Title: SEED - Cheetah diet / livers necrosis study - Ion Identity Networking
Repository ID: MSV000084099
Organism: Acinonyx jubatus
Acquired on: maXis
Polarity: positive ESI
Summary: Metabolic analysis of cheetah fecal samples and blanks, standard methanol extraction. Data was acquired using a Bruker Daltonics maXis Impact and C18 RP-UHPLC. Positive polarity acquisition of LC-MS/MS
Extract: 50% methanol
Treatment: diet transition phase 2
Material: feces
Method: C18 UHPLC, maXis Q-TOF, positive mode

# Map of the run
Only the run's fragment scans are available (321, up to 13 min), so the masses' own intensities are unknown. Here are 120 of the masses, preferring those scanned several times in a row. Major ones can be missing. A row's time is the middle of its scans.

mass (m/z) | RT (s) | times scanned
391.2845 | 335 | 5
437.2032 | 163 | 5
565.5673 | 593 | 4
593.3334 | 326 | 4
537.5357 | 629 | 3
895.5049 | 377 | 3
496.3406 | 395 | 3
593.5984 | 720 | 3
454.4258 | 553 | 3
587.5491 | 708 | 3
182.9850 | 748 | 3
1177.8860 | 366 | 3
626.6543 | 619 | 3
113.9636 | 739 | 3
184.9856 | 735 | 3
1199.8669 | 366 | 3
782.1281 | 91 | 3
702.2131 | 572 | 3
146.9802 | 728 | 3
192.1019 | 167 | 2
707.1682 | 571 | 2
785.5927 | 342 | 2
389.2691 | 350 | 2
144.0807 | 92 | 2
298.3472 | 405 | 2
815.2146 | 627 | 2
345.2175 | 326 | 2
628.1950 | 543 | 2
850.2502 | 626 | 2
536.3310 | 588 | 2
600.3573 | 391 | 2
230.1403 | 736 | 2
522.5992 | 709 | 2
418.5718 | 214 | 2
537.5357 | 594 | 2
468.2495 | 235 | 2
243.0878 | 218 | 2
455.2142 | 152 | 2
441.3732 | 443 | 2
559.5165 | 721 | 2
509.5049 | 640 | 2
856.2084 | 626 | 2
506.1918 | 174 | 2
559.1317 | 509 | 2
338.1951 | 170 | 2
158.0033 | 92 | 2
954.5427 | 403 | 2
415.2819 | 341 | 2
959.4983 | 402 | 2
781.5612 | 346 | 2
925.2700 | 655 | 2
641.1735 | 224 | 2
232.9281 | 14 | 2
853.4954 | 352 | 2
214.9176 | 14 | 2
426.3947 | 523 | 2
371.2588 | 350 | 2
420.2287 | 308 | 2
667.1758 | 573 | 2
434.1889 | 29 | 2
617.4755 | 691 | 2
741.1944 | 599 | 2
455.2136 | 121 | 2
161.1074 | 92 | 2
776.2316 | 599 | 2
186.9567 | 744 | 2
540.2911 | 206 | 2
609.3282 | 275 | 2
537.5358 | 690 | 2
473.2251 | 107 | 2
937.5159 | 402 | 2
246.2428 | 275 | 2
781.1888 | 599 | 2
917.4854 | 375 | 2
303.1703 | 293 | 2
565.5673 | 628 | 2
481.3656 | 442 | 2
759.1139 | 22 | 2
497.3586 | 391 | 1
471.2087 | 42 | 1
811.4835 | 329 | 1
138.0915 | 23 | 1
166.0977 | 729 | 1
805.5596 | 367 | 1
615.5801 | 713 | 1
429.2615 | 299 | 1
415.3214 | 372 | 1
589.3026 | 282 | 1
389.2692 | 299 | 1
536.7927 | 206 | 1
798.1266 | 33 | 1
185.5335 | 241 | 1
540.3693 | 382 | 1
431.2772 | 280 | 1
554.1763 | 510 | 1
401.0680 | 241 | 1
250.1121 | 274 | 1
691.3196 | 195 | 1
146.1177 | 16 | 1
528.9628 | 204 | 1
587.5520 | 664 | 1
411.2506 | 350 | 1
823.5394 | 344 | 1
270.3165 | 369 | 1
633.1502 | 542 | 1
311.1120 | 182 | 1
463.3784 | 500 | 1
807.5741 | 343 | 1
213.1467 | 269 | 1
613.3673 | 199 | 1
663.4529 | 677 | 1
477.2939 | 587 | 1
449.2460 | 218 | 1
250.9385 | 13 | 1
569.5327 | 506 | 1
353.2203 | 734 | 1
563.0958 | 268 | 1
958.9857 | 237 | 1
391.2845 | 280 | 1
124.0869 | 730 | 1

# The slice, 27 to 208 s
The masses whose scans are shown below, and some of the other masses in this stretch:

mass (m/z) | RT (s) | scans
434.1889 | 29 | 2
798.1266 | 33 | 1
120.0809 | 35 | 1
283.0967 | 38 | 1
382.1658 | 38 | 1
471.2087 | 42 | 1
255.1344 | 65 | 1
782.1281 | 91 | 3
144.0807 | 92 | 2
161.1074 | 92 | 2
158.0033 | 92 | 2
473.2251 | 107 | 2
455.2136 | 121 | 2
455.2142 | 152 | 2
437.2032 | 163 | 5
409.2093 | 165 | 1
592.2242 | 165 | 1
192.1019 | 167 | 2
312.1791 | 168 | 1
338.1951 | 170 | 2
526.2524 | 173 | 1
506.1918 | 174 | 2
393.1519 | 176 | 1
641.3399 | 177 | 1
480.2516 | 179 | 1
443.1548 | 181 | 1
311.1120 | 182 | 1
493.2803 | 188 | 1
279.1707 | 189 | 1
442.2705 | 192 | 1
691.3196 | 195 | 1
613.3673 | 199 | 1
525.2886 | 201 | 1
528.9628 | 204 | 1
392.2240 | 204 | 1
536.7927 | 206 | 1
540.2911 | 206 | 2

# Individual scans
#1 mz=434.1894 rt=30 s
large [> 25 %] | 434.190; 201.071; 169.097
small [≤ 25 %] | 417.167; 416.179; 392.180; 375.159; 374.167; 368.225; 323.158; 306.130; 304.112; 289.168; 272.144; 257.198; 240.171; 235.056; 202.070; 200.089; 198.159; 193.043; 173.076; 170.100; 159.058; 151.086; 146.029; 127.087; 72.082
Likely formula C17H31N5O4S2 ([M+H]+, ion C17H32N5O4S2+). A better scan would help confirm this. (p = 0.80).
Fragment ions:
  434.190: precursor
  416.179: C17H30N5O3S2+
  374.167: C15H28N5O2S2+
  306.130: C12H24N3O2S2+
  304.112: C15H18N3O2S+
  240.171: C12H22N3O2+
  202.070: C6H10N4O4+•
  193.043: C9H9N2OS+
  169.097: C8H13N2O2+
  159.058: C6H11N2OS+
  127.087: C6H11N2O+

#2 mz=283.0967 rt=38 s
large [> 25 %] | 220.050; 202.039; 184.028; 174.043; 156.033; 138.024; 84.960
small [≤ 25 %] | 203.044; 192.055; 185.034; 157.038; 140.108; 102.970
Reads as calcium adduct ion (CaC11H19N2O4+). (p = 0.78)

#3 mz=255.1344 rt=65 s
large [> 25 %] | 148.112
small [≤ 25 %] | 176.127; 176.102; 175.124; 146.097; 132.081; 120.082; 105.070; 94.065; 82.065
Likely formula C12H18N2O4 ([M+H]+, ion C12H19N2O4+). (p = 0.86).
Fragment ions:
  148.112: C10H14N+
  146.097: C10H12N+
  132.081: C9H10N+
  105.070: C8H9+
  94.065: C6H8N+
  82.065: C5H8N+

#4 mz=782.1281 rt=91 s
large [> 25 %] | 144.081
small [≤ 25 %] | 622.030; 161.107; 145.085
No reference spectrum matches. No confident formula. By mass alone: 161.107 C10H13N2+, 144.081 C10H10N+.

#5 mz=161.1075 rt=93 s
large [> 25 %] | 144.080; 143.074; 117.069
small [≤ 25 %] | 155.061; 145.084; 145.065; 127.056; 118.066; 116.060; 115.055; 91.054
[M+H]+ of C10H12N2, probably Tryptamine, NCCc1c[nH]c2ccccc12. (p = 0.83). Likely class: Indoles and derivatives.
Chance of each structure for C10H12N2 [M+H]+:
  Tryptamine, NCCc1c[nH]c2ccccc12 (83%)
  not listed (17%)
Fragment ions:
  144.080: C10H10N+
  143.074: C10H9N+•
  117.069: C9H9+
  115.055: C9H7+

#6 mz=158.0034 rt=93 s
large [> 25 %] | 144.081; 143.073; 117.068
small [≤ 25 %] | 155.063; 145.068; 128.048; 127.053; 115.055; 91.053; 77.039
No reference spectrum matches. No confident formula.

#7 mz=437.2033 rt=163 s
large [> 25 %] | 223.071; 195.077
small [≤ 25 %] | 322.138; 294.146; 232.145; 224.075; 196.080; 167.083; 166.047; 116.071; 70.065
Ion formula probably C20H29N4O7+. (p = 0.58).
Fragment ions:
  294.146: C14H20N3O4+
  223.071: C10H11N2O4+
  195.077: C9H11N2O3+
  116.071: C5H10NO2+

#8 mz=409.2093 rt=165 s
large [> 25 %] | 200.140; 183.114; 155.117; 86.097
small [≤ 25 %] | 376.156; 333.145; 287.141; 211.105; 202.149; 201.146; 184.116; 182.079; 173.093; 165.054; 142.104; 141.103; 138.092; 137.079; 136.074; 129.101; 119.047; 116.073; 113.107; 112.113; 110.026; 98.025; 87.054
Tentatively Asn-Leu-Tyr, CC(C)CC(NC(=O)C(N)CC(N)=O)C(=O)NC(Cc1ccc(O)cc1)C(=O)O or a related isomer (C19H28N4O6, [M+H]+). (p = 0.52). Likely class: Polypeptides.
Chance of each structure for C19H28N4O6 [M+H]+:
  Asn-Leu-Tyr, CC(C)CC(NC(=O)C(N)CC(N)=O)C(=O)NC(Cc1ccc(O)cc1)C(=O)O (42%)
  Asn-Ile-Tyr, CCC(C)C(NC(=O)C(N)CC(N)=O)C(=O)NC(Cc1ccc(O)cc1)C(=O)O (10%)
  not listed (48%)
Fragment ions:
  333.145: C17H21N2O5+
  200.140: C9H18N3O2+
  165.054: C9H9O3+
  155.117: C8H15N2O+
  141.103: C7H13N2O+
  138.092: C8H12NO+
  136.074: C6H8N4+•
  113.107: C6H13N2+
  86.097: C5H12N+

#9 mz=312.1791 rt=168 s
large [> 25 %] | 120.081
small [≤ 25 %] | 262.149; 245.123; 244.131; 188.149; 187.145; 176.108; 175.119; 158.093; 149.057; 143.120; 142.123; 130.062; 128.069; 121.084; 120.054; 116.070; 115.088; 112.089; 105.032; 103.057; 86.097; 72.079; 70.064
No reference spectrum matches. No confident formula. By mass alone: 120.081 C8H10N+. Possible markers: 120.081 (phenylalanine immonium).

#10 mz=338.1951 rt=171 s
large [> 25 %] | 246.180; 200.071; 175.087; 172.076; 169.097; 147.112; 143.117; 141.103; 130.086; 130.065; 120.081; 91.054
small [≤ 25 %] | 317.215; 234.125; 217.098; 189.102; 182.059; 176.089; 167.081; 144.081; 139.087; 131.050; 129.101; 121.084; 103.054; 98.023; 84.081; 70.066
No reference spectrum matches. No confident formula. By mass alone: 147.112 C6H15N2O2+, 144.081 C10H10N+, 141.103 C7H13N2O+, 139.087 C7H11N2O+, 130.065 C9H8N+, 120.081 C8H10N+, 103.054 C8H7+, 98.023 C4H4NO2+, 91.054 C7H7+, 84.081 C5H10N+, 70.066 C4H8N+. Possible markers: 130.065 (indole methylene), 120.081 (phenylalanine immonium), 91.054 (benzyl or tropylium).

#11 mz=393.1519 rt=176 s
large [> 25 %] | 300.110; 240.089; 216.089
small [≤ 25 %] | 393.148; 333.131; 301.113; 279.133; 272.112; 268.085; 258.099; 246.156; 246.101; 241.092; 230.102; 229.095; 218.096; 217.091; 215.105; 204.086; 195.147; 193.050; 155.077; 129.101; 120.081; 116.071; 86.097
Tentatively COC(=O)NC(C(=O)OC)C(O)Cc1c(C)nc2n(C)c3nc[nH]c3c(=O)n12 (C16H20N6O6, [M+H]+). (p = 0.64). Likely class: Carboxylic acids and derivatives.
Chance of each structure for C16H20N6O6 [M+H]+:
  COC(=O)NC(C(=O)OC)C(O)Cc1c(C)nc2n(C)c3nc[nH]c3c(=O)n12 (64%)
  COC(=O)NC(CC(O)c1c(C)nc2n(C)c3nc[nH]c3c(=O)n12)C(=O)OC (in silico) (3%)
  not listed (33%)
Fragment ions:
  393.148: precursor
  333.131: C14H17N6O4+
  300.110: C14H14N5O3+
  258.099: C12H12N5O2+
  240.089: C14H12N2O2+•
  230.102: C10H16NO5+
  216.089: C10H10N5O+
  204.086: C8H14NO5+
  120.081: C8H10N+
  116.071: C5H10NO2+
  86.097: C5H12N+

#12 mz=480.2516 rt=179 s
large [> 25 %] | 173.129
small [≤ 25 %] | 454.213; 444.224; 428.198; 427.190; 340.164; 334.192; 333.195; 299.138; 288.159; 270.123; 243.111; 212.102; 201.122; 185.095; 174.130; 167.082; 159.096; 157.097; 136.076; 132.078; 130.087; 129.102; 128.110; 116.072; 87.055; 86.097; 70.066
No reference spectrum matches. No confident formula. By mass alone: 173.129 C8H17N2O2+, 157.097 C7H13N2O2+, 136.076 C8H10NO+.

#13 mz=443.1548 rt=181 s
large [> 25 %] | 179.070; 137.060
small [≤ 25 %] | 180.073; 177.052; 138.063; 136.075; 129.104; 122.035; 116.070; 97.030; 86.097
Ion formula probably C20H27O11+. (p = 0.52).
Fragment ions:
  179.070: C10H11O3+
  137.060: C8H9O2+

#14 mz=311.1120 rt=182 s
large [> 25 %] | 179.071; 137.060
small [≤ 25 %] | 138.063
Ion formula probably C15H19O7+. Possibly formed in the source. (p = 0.83).
Fragment ions:
  179.071: C10H11O3+
  137.060: C8H9O2+

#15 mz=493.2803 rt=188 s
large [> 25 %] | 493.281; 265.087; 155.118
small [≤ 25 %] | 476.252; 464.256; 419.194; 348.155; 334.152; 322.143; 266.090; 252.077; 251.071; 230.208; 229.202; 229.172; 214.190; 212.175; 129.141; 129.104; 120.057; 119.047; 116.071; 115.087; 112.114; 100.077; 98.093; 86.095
Tentatively O=C1C2c3cc(ccc3OC2c2ccc(O)cc2)C2CC(O)=NCCCN1CCCCNCCCN2 or a related isomer (C28H36N4O4, [M+H]+). (p = 0.51).
Chance of each structure for C28H36N4O4 [M+H]+:
  O=C1C2c3cc(ccc3OC2c2ccc(O)cc2)C2CC(O)=NCCCN1CCCCNCCCN2 (35%)
  O=C1CC2NCCCNCCCCN(CCCN1)C(=O)C=Cc1ccc(O)c(c1)Oc1ccc2cc1 (12%)
  O=C1CC2NCCCNCCCCN(CCCN1)C(=O)C1c3c(cccc32)OC1c1ccc(O)cc1 (11%)
  O=C1CC2NCCCCNCCCN(CCCN1)C(=O)C1c3cc2ccc3OC1c1ccc(O)cc1 (6%)
  not listed (36%)
Fragment ions:
  493.281: precursor
  464.256: C27H34N3O4+
  322.143: C20H20NO3+
  265.087: C17H13O3+
  251.071: C16H11O3+
  229.202: C11H25N4O+
  212.175: C11H22N3O+
  155.118: C8H15N2O+
  120.057: C8H8O+•
  116.071: C5H10NO2+
  115.087: C5H11N2O+
  100.077: C5H10NO+

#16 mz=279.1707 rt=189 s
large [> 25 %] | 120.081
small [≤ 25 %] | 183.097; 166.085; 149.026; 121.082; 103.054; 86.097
Tentatively 2-[[(2S)-2-amino-3-phenylpropanoyl]amino]hexanoic acid, CCCCC(NC(=O)C(N)Cc1ccccc1)C(=O)O or a related isomer (C15H22N2O3, [M+H]+). (p = 0.52). Likely class: Carboxylic acids and derivatives.
Fragment ions:
  166.085: C9H12NO2+
  120.081: C8H10N+
  103.054: C8H7+
  86.097: C5H12N+

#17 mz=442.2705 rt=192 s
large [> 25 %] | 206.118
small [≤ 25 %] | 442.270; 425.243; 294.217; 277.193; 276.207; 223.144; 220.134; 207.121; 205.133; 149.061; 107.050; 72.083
Likely formula C25H35N3O4 ([M+H]+, ion C25H36N3O4+). (p = 0.87). Likely class: Phenols.
Chance of each structure for C25H35N3O4 [M+H]+:
  NCCCCN(CCCNC(=O)CCc1ccc(O)cc1)C(=O)CCc1ccc(O)cc1 (in silico) (11%)
  O=C(CCc1ccc(O)cc1)NCCCCNCCCNC(=O)CCc1ccc(O)cc1 (in silico) (5%)
  not listed (84%)
Fragment ions:
  442.270: precursor
  425.243: C25H33N2O4+
  294.217: C16H28N3O2+
  276.207: C16H26N3O+
  223.144: C12H19N2O2+
  220.134: C13H18NO2+
  206.118: C12H16NO2+
  205.133: C12H17N2O+
  107.050: C7H7O+

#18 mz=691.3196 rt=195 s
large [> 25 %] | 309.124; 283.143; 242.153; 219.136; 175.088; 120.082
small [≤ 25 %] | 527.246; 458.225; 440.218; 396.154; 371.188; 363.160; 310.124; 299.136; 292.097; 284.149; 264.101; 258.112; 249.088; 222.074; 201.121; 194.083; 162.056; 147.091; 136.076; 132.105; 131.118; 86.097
Ion formula probably C33H47N4O12+. A better scan would help confirm this. (p = 0.69).
Fragment ions:
  527.246: C24H37N3O10+•
  458.225: C18H36NO12+
  440.218: C24H30N3O5+
  396.154: C21H22N3O5+
  371.188: C23H23N4O+
  309.124: C18H17N2O3+
  299.136: C12H19N4O5+
  292.097: C18H14NO3+
  264.101: C17H14NO2+
  249.088: C12H13N2O4+
  242.153: C16H20NO+
  175.088: C10H11N2O+
  162.056: C9H8NO2+
  147.091: C9H11N2+
  136.076: C8H10NO+
  131.118: C6H15N2O+
  120.082: C8H10N+
  86.097: C5H12N+

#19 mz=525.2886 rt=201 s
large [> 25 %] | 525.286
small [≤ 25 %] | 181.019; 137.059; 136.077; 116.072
Ion formula probably C22H46NaO12+. This ion alone may not settle the call.

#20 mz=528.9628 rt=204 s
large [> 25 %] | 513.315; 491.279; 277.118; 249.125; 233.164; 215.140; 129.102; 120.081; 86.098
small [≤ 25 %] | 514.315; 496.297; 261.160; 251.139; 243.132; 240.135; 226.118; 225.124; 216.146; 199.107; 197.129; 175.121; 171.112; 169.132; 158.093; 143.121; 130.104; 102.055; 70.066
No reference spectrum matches. No confident formula. By mass alone: 129.102 C6H13N2O+, 120.081 C8H10N+, 102.055 C4H8NO2+, 70.066 C4H8N+. Possible markers: 120.081 (phenylalanine immonium).

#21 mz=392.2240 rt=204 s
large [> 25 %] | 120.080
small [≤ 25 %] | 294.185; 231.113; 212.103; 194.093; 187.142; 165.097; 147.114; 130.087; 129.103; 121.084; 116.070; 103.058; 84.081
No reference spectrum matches. No confident formula. By mass alone: 130.087 C6H12NO2+, 116.070 C5H10NO2+.

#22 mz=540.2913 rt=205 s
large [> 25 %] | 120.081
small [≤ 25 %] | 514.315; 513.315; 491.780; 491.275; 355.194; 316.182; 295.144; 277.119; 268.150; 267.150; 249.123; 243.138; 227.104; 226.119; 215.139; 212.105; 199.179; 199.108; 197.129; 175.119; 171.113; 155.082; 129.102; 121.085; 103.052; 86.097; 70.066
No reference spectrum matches. Formula candidates: C26H42N3O9+ 0.14. By mass alone: 171.113 C8H15N2O2+, 129.102 C6H13N2O+, 120.081 C8H10N+, 70.066 C4H8N+. Possible markers: 120.081 (phenylalanine immonium).

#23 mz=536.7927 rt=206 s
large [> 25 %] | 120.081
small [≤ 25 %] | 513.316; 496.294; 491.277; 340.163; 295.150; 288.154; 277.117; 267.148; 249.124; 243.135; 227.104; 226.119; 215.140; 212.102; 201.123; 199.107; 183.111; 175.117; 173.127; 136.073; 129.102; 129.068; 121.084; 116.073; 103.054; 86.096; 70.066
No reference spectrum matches. No confident formula. By mass alone: 129.102 C6H13N2O+, 120.081 C8H10N+, 103.054 C8H7+, 86.096 C5H12N+. Possible markers: 120.081 (phenylalanine immonium), 86.096 (leucine or isoleucine immonium).

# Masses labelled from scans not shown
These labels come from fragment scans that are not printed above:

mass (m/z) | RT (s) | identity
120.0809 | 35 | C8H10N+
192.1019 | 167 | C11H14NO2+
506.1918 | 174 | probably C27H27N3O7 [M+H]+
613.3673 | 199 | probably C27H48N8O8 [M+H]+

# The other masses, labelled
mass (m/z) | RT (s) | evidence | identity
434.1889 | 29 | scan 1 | probably C17H31N5O4S2 [M+H]+
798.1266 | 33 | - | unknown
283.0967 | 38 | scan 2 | probably a calcium adduct ion
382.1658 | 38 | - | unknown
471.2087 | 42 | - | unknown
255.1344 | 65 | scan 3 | probably C12H18N2O4 [M+H]+
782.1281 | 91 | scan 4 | unknown
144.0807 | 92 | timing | probably [M+H-NH3]+ of the molecule that gives 161.1074 (likely Tryptamine)
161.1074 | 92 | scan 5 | likely Tryptamine, C10H12N2 [M+H]+
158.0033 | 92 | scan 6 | unknown
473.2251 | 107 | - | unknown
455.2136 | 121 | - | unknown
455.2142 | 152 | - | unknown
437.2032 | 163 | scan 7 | tentatively C20H29N4O7+
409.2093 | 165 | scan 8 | tentatively Asn-Leu-Tyr or an isomer, C19H28N4O6 [M+H]+
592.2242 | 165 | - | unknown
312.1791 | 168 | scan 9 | unknown
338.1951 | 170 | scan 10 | unknown
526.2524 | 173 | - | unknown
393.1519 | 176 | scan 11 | tentatively COC(=O)NC(C(=O)OC)C(O)Cc1c(C)nc2n(C)c3nc[nH]c3c(=O)n12, C16H20N6O6 [M+H]+
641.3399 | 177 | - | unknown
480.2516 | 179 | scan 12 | unknown
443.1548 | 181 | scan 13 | tentatively C20H27O11+
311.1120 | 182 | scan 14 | tentatively C15H19O7+
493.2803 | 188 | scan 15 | tentatively O=C1C2c3cc(ccc3OC2c2ccc(O)cc2)C2CC(O)=NCCCN1CCCCNCCCN2 or an isomer, C28H36N4O4 [M+H]+
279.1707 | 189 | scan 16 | tentatively 2-[[(2S)-2-amino-3-phenylpropanoyl]amino]hexanoic acid or an isomer, C15H22N2O3 [M+H]+
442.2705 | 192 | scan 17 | probably C25H35N3O4 [M+H]+
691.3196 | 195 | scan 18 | tentatively C33H47N4O12+
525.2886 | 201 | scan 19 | tentatively C22H46NaO12+
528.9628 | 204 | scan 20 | unknown
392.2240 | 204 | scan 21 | unknown
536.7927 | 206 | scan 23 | unknown
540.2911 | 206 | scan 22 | unknown

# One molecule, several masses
- At 92 s, 2 masses probably come from one molecule, likely Tryptamine (C10H12N2): 161.1074 [M+H]+ and 144.0807 [M+H-NH3]+.